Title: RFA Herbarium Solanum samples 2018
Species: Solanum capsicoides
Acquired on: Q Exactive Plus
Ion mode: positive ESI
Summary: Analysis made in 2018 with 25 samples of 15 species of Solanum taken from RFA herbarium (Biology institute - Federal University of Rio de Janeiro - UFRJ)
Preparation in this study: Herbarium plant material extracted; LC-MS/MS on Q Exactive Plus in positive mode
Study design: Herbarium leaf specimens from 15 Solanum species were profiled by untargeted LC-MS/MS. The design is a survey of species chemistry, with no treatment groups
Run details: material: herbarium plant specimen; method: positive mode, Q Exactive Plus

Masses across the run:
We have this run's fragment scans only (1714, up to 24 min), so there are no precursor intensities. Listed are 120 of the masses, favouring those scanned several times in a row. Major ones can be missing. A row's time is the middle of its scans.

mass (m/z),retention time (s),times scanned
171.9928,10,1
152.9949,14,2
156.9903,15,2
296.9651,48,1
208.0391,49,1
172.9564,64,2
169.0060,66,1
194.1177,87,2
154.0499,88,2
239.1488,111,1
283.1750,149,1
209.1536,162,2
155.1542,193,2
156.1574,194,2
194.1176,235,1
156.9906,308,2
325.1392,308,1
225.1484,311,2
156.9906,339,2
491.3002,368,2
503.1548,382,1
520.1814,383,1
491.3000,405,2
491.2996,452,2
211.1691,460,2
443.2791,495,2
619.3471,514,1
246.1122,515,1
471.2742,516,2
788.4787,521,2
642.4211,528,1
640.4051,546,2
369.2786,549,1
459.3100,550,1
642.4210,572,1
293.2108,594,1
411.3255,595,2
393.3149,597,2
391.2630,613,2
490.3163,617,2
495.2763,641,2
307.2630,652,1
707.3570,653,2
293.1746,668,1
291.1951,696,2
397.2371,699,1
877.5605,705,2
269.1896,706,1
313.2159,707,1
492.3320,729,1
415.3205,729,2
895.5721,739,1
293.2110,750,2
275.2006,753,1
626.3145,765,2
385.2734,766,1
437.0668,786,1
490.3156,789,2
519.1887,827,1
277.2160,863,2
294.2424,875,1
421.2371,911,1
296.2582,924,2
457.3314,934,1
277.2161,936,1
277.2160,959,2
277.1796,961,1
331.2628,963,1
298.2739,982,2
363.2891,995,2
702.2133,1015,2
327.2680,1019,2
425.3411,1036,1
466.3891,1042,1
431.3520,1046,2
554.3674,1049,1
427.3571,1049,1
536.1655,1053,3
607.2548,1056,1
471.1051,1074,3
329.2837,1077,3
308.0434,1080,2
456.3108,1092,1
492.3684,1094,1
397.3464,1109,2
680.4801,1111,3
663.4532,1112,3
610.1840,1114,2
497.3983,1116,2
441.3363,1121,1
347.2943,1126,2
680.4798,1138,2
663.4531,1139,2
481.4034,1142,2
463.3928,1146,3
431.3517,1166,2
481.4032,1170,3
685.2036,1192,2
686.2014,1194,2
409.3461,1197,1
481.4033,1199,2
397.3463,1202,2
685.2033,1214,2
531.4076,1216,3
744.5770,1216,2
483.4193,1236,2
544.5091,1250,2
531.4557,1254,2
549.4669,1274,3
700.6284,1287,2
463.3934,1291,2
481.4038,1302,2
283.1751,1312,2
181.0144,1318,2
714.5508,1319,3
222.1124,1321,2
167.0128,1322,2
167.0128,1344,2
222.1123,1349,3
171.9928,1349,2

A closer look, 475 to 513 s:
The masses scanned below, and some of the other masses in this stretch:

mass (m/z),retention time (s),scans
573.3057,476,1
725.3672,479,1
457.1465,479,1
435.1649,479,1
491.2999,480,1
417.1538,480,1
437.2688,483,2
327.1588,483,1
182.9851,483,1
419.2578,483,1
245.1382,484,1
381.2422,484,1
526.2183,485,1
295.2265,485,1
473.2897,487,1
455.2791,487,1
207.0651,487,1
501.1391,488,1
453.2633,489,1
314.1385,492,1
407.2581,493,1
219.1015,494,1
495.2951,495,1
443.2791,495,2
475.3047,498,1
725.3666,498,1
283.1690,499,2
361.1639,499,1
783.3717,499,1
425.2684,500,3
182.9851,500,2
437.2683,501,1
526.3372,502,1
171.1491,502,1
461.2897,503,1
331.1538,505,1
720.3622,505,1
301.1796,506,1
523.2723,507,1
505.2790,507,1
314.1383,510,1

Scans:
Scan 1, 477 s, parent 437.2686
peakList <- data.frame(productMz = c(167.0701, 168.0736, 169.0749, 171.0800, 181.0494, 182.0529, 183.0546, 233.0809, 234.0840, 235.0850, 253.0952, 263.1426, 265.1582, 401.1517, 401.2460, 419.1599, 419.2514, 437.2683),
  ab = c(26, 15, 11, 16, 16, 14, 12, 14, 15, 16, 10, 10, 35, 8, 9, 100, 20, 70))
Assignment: Composition C28H37O4+; not identified further. This ion alone may not settle the call. Some main peaks are unassigned, so the spectrum may be mixed.

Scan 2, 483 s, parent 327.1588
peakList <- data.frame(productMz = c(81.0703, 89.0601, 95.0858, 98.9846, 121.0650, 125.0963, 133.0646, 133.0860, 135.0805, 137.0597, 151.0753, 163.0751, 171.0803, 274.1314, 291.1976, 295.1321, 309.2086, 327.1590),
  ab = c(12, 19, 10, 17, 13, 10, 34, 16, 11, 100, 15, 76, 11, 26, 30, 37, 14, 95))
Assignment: Peaks explained: 295.1321 C19H19O3+, 163.0751 C10H11O2+, 137.0597 C8H9O2+, 133.0646 C9H9O+. Composition C20H23O4+; not identified further. Estimated probability 1.00.

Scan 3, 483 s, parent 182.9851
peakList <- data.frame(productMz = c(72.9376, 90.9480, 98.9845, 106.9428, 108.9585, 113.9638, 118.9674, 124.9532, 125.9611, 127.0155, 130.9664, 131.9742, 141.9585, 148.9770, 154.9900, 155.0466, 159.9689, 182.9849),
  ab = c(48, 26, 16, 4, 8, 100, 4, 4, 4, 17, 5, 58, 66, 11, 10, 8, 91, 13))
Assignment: Likely inorganic or metal-containing ion. Estimated probability 0.80.

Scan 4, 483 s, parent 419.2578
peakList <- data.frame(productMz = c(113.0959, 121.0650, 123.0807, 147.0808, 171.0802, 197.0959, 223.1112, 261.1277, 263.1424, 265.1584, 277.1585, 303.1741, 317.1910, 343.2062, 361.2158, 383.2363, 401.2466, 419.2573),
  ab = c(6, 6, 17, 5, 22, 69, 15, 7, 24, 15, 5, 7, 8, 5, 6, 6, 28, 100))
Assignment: Peaks explained: 401.2466 C28H33O2+, 197.0959 C14H13O+. Composition C28H35O3+; not identified further. Estimated probability 1.00.

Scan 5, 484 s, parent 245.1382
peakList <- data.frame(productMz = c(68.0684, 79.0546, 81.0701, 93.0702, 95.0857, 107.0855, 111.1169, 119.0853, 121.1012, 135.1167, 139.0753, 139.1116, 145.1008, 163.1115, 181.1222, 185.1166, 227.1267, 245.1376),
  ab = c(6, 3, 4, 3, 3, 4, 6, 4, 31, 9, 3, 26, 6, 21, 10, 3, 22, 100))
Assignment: Fragment formulas: 163.1115 C11H15O+, 139.1116 C9H15O+. Likely formula C12H20O5 ([M+H]+, ion C12H21O5+). Estimated probability 0.92.
Possible structures for C12H20O5 [M+H]+ (probability):
- Pandangolide 1a, CC1CCCCCC(O)C(=O)C(O)CC(=O)O1 0.09
- 6-[5-(carboxymethyl)oxolan-2-yl]hexanoic acid, O=C(O)CCCCCC1CCC(CC(=O)O)O1 0.05
- O=C(O)CCCCCCCC1OC(=O)CC1O 0.03
- other 0.83

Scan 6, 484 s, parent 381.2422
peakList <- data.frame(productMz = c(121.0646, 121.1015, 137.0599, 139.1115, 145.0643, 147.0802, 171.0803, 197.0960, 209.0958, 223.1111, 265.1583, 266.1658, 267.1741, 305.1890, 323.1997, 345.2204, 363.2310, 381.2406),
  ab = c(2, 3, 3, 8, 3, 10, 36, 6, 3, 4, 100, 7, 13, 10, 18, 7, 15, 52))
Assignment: Fragment formulas: 323.1997 C22H27O2+, 265.1583 C19H21O+, 171.0803 C12H11O+. Composition C25H33O3+; not identified further. Estimated probability 1.00.

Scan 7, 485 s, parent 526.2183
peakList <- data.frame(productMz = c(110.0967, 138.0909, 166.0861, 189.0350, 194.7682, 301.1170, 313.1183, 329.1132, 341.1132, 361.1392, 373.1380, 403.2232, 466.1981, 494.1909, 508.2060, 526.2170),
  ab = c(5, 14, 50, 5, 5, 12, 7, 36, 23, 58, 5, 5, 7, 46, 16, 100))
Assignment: Losses from the precursor: C2H4O2 to 466.1981. Peaks explained: 494.1909 C26H28N3O7+, 361.1392 C18H21N2O6+, 329.1132 C17H17N2O5+, 166.0861 C9H12NO2+. Likely formula C27H31N3O8 ([M+H]+, ion C27H32N3O8+). Estimated probability 0.76.

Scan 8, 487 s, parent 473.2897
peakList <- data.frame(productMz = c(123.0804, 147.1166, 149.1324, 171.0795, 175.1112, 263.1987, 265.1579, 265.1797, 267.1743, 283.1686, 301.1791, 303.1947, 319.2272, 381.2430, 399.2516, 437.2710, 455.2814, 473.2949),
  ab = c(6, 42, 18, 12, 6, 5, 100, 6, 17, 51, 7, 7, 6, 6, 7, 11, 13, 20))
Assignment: Assigned ions: 283.1686 C19H23O2+, 265.1579 C19H21O+. Composition C28H41O6+; not identified further. Estimated probability 1.00. Class: Steroids and steroid derivatives.

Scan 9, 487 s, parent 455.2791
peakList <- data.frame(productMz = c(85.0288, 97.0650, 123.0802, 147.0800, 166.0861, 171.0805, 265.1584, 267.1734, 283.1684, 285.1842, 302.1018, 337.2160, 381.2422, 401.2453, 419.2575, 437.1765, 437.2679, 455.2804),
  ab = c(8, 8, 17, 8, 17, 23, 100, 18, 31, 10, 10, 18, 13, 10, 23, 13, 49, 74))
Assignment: Peaks explained: 437.2679 C28H37O4+, 283.1684 C19H23O2+, 265.1584 C19H21O+. Composition C28H39O5+; not identified further. Estimated probability 1.00.

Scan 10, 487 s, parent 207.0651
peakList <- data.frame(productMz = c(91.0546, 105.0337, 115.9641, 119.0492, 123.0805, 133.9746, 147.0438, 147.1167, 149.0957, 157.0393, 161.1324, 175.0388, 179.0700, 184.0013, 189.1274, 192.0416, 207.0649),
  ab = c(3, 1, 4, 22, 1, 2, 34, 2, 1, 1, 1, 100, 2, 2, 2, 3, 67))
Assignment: Assigned product ions: 175.0388 C10H7O3+, 147.0438 C9H7O2+, 119.0492 C8H7O+. Level 2: Sinapic acid | C11H12O5 | [M+H-H2O]+ | COc1cc(C=CC(=O)O)cc(OC)c1O A positional isomer or stereoisomer could give the same spectrum.

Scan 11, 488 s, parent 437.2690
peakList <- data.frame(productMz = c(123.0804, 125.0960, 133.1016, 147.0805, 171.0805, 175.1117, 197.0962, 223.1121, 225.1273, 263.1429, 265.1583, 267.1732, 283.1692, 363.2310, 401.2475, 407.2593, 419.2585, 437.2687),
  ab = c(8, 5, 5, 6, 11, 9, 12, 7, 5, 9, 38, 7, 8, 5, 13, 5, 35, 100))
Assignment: Fragments: 419.2585 C28H35O3+, 401.2475 C28H33O2+, 265.1583 C19H21O+, 263.1429 C19H19O+, 197.0962 C14H13O+, 171.0805 C12H11O+. Composition C28H37O4+; not identified further. Estimated probability 1.00.

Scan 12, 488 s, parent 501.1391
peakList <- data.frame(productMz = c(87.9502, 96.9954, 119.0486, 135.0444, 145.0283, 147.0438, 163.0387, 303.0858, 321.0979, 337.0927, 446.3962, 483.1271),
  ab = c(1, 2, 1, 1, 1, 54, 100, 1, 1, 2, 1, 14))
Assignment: Fragment formulas: 483.1271 C25H23O10+, 163.0387 C9H7O3+, 147.0438 C9H7O2+. Composition C25H25O11+; not identified further. Estimated probability 1.00.

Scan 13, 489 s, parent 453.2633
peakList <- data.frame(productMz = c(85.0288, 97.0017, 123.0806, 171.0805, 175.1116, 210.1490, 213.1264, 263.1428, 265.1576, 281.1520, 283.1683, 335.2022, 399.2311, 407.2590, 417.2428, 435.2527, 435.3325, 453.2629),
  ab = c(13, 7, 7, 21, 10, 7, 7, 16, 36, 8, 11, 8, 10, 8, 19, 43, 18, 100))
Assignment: Assigned ions: 435.2527 C28H35O4+, 417.2428 C28H33O3+, 283.1683 C19H23O2+, 263.1428 C19H19O+, 171.0805 C12H11O+, 85.0288 C4H5O2+. Composition C28H37O5+; not identified further. Estimated probability 0.99.

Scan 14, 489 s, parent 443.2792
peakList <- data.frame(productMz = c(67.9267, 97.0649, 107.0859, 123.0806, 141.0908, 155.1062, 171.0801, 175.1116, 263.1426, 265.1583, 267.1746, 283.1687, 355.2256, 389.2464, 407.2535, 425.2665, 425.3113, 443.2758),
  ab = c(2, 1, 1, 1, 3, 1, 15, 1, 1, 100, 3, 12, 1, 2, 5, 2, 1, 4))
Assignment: Assigned product ions: 283.1687 C19H23O2+, 265.1583 C19H21O+, 171.0801 C12H11O+. Composition C27H39O5+; not identified further. Estimated probability 1.00.

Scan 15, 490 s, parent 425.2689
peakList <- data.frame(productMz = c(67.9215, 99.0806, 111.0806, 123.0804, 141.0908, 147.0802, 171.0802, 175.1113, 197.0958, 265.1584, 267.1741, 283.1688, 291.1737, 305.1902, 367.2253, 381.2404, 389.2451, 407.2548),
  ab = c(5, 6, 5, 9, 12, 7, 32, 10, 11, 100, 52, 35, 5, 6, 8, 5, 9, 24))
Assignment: Fragments: 267.1741 C19H23O+, 265.1584 C19H21O+. Composition C27H37O4+; not identified further. Estimated probability 1.00.

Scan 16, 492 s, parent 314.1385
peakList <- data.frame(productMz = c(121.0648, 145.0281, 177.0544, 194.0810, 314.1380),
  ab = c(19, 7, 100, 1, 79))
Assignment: Peaks explained: 177.0544 C10H9O3+, 145.0281 C9H5O2+, 121.0648 C8H9O+. Composition C18H20NO4+; not identified further. Estimated probability 1.00.

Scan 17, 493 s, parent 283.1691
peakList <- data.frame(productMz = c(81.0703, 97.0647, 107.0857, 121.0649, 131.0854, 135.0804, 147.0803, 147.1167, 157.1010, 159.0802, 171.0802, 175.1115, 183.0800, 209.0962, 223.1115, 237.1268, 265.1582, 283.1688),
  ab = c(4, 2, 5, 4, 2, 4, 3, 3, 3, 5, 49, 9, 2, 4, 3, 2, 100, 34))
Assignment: Peaks explained: 265.1582 C19H21O+, 175.1115 C12H15O+, 171.0802 C12H11O+. Composition C19H23O2+; not identified further. Estimated probability 1.00.

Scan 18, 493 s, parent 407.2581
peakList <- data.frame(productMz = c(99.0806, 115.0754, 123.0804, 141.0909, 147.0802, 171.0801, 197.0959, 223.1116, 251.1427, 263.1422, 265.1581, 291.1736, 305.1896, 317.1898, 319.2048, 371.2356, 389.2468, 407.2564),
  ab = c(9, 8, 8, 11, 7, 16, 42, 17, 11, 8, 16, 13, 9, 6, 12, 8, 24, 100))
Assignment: Composition C27H35O3+; not identified further. Estimated probability 0.98.

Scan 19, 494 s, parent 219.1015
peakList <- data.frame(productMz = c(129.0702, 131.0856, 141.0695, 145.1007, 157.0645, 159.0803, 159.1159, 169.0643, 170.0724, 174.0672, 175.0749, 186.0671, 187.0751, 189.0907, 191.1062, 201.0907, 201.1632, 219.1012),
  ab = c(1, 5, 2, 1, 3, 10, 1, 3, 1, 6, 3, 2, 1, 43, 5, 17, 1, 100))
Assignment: Fragments: 201.0907 C13H13O2+, 191.1062 C12H15O2+, 189.0907 C12H13O2+, 159.0803 C11H11O+, 157.0645 C11H9O+, 131.0856 C10H11+. Composition C13H15O3+; not identified further. Estimated probability 1.00.

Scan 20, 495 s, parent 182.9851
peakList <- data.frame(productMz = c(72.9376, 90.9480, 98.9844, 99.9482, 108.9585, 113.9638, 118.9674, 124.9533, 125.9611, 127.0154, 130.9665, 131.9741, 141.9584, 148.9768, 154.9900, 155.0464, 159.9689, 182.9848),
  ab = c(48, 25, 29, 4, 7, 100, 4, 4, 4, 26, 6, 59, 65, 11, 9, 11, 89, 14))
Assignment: Reads as iron adduct ion (FeC5H7N2O2+). Estimated probability 0.93.

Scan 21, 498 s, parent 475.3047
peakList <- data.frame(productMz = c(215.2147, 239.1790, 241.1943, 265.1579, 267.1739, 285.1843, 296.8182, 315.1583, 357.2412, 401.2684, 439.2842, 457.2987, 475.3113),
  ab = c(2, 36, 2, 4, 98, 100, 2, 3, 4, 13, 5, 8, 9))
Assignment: Fragments: 439.2842 C28H39O4+, 401.2684 C25H37O4+, 285.1843 C19H25O2+, 267.1739 C19H23O+, 239.1790 C18H23+. Best ion formula, uncertain: C28H43O6+. Estimated probability 0.82. Class: Steroids and steroid derivatives.

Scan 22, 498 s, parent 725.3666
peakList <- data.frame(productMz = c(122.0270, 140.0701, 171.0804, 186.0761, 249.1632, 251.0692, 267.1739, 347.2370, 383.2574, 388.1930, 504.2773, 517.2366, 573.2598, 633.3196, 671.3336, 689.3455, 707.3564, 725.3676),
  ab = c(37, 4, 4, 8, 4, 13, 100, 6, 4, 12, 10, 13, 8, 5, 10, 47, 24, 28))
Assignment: Losses from the precursor: H2O to 707.3564, 2 H2O to 689.3455.

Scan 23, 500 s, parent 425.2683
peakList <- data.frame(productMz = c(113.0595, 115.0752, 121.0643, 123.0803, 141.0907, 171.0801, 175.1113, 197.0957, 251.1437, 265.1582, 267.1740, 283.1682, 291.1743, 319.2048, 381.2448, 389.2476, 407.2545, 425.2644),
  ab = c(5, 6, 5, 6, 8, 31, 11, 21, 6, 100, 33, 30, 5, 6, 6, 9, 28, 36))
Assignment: Fragments: 267.1740 C19H23O+, 265.1582 C19H21O+, 171.0801 C12H11O+. Composition C27H37O4+; not identified further. Estimated probability 1.00.

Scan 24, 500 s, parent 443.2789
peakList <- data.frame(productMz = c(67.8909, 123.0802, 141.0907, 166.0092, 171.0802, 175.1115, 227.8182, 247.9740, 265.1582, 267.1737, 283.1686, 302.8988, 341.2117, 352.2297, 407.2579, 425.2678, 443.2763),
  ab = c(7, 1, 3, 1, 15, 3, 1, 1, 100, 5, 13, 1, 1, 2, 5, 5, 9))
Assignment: Assigned ions: 265.1582 C19H21O+, 171.0802 C12H11O+. Composition C27H39O5+; not identified further. Estimated probability 1.00.

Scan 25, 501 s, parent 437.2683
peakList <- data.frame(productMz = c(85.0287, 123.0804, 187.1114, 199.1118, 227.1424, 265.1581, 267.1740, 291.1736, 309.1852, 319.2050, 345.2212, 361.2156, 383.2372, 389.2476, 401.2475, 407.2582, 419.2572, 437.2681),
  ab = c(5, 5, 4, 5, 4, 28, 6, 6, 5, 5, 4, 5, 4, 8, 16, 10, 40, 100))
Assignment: Assigned ions: 419.2572 C28H35O3+, 407.2582 C27H35O3+, 401.2475 C28H33O2+, 389.2476 C27H33O2+, 267.1740 C19H23O+, 265.1581 C19H21O+. Composition C28H37O4+; not identified further. Estimated probability 1.00.

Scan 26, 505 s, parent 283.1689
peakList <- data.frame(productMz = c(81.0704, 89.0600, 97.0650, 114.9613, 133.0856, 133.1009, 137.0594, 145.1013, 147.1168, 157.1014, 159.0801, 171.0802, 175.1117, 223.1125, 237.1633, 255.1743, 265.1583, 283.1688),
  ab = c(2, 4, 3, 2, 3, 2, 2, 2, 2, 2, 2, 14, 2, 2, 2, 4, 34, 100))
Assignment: Assigned product ions: 265.1583 C19H21O+, 255.1743 C18H23O+, 175.1117 C12H15O+, 171.0802 C12H11O+, 147.1168 C11H15+, 97.0650 C6H9O+. Composition C19H23O2+; not identified further. Estimated probability 1.00.

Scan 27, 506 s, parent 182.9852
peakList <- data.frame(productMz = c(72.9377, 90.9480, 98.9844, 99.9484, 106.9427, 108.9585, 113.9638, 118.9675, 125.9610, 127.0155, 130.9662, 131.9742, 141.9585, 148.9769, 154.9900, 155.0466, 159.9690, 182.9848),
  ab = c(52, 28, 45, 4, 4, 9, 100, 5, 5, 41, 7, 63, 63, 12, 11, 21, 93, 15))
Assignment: Reads as iron adduct ion (FeC5H7N2O2+). Estimated probability 0.93.

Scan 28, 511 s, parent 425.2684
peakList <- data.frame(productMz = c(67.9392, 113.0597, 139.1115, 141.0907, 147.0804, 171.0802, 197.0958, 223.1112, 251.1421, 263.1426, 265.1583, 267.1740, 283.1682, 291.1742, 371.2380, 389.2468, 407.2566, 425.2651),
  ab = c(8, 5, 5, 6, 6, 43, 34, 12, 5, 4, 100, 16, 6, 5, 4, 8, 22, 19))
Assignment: Assigned ions: 265.1583 C19H21O+, 171.0802 C12H11O+. Composition C27H37O4+; not identified further. Estimated probability 1.00. Class: Steroids and steroid derivatives.

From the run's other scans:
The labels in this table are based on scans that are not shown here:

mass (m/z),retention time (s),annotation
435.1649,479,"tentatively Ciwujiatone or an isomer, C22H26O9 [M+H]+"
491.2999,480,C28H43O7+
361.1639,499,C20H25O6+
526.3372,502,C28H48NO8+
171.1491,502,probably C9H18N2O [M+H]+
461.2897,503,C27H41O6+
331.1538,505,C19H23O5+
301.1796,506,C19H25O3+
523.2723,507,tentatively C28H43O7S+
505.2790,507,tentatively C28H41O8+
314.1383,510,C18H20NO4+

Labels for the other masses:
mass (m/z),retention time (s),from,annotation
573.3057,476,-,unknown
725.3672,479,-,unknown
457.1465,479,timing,probably [M+Na]+ of the molecule that gives 435.1649 (tentatively Ciwujiatone or an isomer)
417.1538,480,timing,probably [M+H-H2O]+ of the molecule that gives 435.1649 (tentatively Ciwujiatone or an isomer)
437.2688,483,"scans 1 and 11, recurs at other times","probably C28H37O4+ (the spectrum may be mixed) (perhaps background, or a peak's tail)"
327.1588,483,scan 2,C20H23O4+
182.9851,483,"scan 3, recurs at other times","probably an inorganic or metal-containing ion (perhaps background, or a peak's tail)"
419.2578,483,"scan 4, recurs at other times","C28H35O3+ (perhaps background, or a peak's tail)"
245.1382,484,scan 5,probably C12H20O5 [M+H]+
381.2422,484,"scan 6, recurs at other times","C25H33O3+ (perhaps background, or a peak's tail)"
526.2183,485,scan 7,probably C27H31N3O8 [M+H]+
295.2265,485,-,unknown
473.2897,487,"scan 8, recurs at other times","C28H41O6+ (perhaps background, or a peak's tail)"
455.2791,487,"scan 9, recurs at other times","C28H39O5+ (perhaps background, or a peak's tail)"
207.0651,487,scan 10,"putatively Sinapic acid, C11H12O5 [M+H-H2O]+"
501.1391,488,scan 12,C25H25O11+
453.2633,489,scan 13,C28H37O5+
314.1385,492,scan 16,C18H20NO4+
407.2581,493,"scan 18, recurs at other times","C27H35O3+ (perhaps background, or a peak's tail)"
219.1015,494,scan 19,C13H15O3+
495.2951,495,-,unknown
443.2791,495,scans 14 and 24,C27H39O5+
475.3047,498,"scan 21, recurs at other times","tentatively C28H43O6+ (perhaps background, or a peak's tail)"
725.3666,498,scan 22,unknown
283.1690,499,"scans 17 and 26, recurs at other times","C19H23O2+ (perhaps background, or a peak's tail)"
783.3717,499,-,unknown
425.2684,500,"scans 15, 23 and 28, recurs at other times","C27H37O4+ (perhaps background, or a peak's tail)"
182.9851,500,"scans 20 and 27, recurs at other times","probably an iron adduct ion (perhaps background, or a peak's tail)"
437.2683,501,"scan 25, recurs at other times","C28H37O4+ (perhaps background, or a peak's tail)"
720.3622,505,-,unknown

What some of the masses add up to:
- At 479 s, 3 masses probably come from one molecule, tentatively Ciwujiatone or an isomer (C22H26O9): 435.1649 [M+H]+, 457.1465 [M+Na]+ and 417.1538 [M+H-H2O]+.